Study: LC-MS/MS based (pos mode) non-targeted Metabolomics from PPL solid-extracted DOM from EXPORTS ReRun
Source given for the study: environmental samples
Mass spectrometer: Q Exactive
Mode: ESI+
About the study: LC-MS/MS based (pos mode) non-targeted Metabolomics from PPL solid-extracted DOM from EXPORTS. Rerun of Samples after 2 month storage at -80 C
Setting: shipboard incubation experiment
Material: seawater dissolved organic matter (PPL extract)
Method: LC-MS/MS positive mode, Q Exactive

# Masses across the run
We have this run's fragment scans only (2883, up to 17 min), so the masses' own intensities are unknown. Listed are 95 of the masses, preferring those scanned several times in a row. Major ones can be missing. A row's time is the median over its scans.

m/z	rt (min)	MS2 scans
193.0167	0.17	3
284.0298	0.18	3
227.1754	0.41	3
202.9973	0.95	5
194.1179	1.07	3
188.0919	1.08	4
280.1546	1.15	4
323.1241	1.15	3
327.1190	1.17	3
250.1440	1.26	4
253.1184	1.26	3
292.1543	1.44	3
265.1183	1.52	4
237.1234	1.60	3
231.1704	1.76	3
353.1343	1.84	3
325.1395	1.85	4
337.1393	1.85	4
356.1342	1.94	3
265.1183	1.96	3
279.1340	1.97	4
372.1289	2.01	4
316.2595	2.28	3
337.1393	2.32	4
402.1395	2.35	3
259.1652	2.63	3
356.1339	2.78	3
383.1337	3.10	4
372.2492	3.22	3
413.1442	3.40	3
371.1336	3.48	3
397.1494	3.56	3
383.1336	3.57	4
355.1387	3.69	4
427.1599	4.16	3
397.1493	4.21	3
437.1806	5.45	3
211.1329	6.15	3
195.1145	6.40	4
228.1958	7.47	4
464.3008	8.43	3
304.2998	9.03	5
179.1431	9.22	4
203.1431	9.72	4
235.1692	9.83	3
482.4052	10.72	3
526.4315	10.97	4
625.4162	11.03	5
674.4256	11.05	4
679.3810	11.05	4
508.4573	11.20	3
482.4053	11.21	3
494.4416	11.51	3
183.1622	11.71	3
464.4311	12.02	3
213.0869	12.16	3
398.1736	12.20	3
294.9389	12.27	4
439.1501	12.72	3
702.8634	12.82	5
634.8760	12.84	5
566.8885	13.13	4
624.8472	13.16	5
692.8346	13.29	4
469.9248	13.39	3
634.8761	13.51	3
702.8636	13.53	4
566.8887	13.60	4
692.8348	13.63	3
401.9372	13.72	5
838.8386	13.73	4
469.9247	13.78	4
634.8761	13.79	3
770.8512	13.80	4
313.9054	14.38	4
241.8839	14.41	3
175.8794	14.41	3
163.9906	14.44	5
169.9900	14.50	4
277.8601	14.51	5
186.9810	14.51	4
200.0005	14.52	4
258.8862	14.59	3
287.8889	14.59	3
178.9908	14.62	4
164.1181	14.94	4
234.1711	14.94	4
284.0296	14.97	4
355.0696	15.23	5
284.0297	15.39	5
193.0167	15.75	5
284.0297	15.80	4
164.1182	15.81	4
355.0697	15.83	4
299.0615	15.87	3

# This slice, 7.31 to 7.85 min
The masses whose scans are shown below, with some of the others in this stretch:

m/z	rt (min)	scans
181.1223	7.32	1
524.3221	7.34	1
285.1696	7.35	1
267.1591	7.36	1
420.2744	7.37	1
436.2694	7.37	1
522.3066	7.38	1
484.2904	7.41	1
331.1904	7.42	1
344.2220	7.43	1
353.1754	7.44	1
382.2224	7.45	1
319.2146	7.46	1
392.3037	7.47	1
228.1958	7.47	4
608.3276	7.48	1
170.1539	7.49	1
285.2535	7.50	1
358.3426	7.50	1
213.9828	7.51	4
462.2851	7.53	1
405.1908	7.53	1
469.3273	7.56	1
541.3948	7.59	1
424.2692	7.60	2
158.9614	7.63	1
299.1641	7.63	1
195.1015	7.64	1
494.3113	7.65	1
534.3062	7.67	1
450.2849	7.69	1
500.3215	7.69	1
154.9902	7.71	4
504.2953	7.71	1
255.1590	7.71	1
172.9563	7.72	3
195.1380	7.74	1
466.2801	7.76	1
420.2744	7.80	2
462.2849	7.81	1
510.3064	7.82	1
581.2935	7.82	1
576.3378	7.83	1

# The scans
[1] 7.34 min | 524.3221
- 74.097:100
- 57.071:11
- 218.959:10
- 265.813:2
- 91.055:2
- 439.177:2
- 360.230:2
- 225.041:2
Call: Small ions: 74.097 C4H12N+, 57.071 C4H9+.

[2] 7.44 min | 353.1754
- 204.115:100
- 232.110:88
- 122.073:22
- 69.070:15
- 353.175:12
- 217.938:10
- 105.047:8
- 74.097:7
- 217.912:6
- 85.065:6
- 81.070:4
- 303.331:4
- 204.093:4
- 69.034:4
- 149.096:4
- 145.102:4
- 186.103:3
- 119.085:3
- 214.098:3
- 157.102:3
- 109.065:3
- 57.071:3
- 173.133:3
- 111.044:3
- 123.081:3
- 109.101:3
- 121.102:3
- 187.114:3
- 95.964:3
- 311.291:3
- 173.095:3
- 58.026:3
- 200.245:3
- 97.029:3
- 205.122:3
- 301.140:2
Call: C16H31Cl2N2O2+; most likely C16H30Cl2N2O2 as [M+H]+. No structure assigned.
Annotated peaks:
  69.070 C5H9+
  74.097 C4H12N+
  81.070 C6H9+
  85.065 C5H9O+
  105.047 C5H10Cl+
  122.073 C5H13ClN+
  204.115 C10H19ClNO+
  232.110 C11H19ClNO2+
  353.175 C16H31Cl2N2O2+ precursor
Structure candidates for C16H30Cl2N2O2 [M+H]+, most likely first:
  O=C(CCCCC(=O)NCCCCCCl)NCCCCCCl (in silico): 0.14
  not listed: 0.86

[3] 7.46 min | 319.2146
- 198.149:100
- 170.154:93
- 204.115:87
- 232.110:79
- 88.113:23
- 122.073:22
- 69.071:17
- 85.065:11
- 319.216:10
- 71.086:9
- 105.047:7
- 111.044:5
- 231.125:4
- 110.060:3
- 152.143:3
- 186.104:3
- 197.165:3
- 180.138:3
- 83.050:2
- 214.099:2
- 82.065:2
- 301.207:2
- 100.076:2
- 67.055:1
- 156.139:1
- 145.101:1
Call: Small ions: 88.113 C5H14N+, 85.065 C5H9O+, 71.086 C5H11+, 69.071 C5H9+. Formula candidates: C16H32ClN2O2+ 0.12.

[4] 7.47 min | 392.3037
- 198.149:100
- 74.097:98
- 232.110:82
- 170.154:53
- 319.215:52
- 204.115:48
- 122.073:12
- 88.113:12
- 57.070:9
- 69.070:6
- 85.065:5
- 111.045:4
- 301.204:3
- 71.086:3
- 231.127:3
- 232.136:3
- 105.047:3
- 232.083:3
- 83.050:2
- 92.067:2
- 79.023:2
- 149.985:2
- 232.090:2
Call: Small ions: 170.154 C10H20NO+, 88.113 C5H14N+, 74.097 C4H12N+, 69.070 C5H9+, 57.070 C4H9+.

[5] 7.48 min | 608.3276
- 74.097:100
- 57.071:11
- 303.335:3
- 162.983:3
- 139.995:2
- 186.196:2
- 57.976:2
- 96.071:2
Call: Small ions: 74.097 C4H12N+. Formula candidates: C28H50NO13+ 0.26.

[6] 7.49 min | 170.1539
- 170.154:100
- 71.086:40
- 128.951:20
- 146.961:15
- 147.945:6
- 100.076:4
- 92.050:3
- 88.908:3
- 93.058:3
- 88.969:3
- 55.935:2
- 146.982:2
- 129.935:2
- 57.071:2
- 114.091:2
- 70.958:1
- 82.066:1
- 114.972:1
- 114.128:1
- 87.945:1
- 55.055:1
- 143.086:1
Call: The ion is C10H20NO+. May be an in-source fragment.

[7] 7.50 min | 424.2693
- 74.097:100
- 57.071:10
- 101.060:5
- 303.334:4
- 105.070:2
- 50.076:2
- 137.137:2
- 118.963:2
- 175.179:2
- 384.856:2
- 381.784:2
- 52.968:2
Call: Ion formula probably C23H38NO6+. This scan alone may not settle the call.
Annotated peaks:
  57.071 C4H9+
  74.097 C4H12N+
  101.060 C5H9O2+
Structure candidates for C23H34O6 [M+NH4]+, most likely first:
  CCC1(OC(=O)C2C3CC4C(OC(=O)C42)C3COC(=O)C(C)(C)C)CCCCC1: 0.17
  not listed: 0.83

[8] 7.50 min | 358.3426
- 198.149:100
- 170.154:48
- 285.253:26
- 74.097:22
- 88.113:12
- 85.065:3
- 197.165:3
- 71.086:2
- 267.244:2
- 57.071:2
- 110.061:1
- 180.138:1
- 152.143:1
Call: Formula candidates: C20H44N3O2+ 0.50. The first would be C20H43N3O2 as [M+H]+. Assuming C20H44N3O2+: fragments: 285.253 C16H33N2O2+, 170.154 C10H20NO+, 88.113 C5H14N+, 74.097 C4H12N+.

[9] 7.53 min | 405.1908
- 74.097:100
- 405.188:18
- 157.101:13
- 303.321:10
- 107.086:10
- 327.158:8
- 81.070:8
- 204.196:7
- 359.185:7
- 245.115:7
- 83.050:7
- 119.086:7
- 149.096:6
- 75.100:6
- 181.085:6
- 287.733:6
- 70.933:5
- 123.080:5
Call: Ion formula probably C22H29O7+. This scan alone may not settle the call. Some main peaks are unassigned, so the spectrum may be mixed.

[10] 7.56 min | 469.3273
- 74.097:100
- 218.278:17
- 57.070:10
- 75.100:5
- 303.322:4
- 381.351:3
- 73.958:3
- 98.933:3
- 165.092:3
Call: Small ions: 74.097 C4H12N+, 57.070 C4H9+. Formula candidates: C25H45N2O6+ 0.49.

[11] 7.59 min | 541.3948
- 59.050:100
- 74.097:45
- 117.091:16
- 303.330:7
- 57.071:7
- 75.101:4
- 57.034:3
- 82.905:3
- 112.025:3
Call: [M+H]+ of C27H56O10, probably PPG (9), CC(O)COC(C)COC(C)COC(C)COC(C)COC(C)COC(C)COC(C)COC(C)CO. Class: Organooxygen compounds.
Annotated peaks:
  57.071 C4H9+
  59.050 C3H7O+
  117.091 C6H13O2+
Structure candidates for C27H56O10 [M+H]+, most likely first:
  PPG (9), CC(O)COC(C)COC(C)COC(C)COC(C)COC(C)COC(C)COC(C)COC(C)CO: 0.72
  not listed: 0.28

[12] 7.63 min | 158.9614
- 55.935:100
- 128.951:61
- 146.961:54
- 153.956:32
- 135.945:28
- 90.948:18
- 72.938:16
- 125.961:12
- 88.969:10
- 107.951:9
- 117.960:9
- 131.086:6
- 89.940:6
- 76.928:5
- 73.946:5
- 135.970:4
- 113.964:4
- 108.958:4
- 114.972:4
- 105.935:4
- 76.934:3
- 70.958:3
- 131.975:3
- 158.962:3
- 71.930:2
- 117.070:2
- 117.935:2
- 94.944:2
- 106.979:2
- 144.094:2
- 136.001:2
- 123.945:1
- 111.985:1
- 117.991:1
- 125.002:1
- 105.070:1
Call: Reads as salt cluster ion.

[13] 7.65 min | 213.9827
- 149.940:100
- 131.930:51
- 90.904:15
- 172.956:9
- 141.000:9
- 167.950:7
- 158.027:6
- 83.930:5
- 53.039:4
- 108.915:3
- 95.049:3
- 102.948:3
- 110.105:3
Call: Reads as inorganic or metal-containing ion.

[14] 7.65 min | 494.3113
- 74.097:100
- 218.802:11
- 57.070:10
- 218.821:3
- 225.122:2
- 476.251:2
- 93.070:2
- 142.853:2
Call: Ion formula probably C27H44NO7+. Another ion of the same compound would help confirm this.
Annotated peaks:
  57.070 C4H9+
  74.097 C4H12N+

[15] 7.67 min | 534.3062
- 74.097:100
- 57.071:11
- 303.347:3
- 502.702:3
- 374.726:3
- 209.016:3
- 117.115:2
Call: Small ions: 74.097 C4H12N+, 57.071 C4H9+. Formula candidates: C29H44NO8+ 0.60.

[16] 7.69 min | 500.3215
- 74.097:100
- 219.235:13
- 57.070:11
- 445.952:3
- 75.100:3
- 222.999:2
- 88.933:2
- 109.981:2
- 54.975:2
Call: Small ions: 74.097 C4H12N+, 57.070 C4H9+. Formula candidates: C26H46NO8+ 0.45.

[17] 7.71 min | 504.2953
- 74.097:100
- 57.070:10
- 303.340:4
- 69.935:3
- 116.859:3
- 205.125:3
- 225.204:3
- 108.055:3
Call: The ion is C28H42NO7+. Another ion of the same compound would help confirm this.
Annotated peaks:
  57.070 C4H9+
  74.097 C4H12N+

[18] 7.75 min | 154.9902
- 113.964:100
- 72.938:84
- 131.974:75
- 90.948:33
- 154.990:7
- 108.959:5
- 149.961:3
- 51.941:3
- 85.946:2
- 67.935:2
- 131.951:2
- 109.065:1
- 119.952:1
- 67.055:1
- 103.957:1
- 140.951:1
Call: Reads as inorganic or metal-containing ion.

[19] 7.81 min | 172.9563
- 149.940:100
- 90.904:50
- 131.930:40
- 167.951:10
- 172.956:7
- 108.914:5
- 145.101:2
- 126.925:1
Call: Reads as inorganic or metal-containing ion.

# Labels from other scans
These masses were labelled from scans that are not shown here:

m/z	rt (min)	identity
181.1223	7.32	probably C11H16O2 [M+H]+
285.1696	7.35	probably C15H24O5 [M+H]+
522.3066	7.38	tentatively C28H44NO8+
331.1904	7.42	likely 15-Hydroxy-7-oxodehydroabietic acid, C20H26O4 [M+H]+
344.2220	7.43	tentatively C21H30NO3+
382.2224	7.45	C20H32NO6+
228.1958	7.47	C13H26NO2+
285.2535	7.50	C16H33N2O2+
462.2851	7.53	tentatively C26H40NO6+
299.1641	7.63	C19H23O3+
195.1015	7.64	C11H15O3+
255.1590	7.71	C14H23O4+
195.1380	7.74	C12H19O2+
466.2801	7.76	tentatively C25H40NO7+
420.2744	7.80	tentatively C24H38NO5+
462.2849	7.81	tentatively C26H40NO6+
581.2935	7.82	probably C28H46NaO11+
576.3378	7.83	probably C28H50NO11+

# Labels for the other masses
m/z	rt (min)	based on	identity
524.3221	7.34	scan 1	unknown
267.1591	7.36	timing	probably [M+H-H2O]+ of the molecule that gives 285.1696 (C15H24O5)
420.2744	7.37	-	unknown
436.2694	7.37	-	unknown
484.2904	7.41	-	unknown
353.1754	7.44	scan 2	probably C16H30Cl2N2O2 [M+H]+
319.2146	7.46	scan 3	unknown
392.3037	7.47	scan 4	unknown
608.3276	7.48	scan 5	unknown
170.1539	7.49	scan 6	probably C10H20NO+
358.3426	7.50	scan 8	unknown
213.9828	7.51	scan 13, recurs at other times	probably an inorganic or metal-containing ion (perhaps background, or a peak's tail)
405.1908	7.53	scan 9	tentatively C22H29O7+ (the spectrum may be mixed)
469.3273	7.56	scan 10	unknown
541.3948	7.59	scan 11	likely PPG (9), C27H56O10 [M+H]+, usually a lab contaminant
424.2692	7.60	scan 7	tentatively C23H38NO6+
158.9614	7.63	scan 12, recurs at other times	probably a salt cluster ion (perhaps background, or a peak's tail)
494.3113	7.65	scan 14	tentatively C27H44NO7+
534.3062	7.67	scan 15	unknown
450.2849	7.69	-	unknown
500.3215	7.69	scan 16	unknown
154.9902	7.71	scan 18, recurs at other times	probably an inorganic or metal-containing ion (perhaps background, or a peak's tail)
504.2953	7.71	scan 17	probably C28H42NO7+
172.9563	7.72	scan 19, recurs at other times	probably an inorganic or metal-containing ion (perhaps background, or a peak's tail)
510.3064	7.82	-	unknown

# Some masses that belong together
- At 7.35 min, 2 masses probably come from one molecule, C15H24O5: 285.1696 [M+H]+ and 267.1591 [M+H-H2O]+.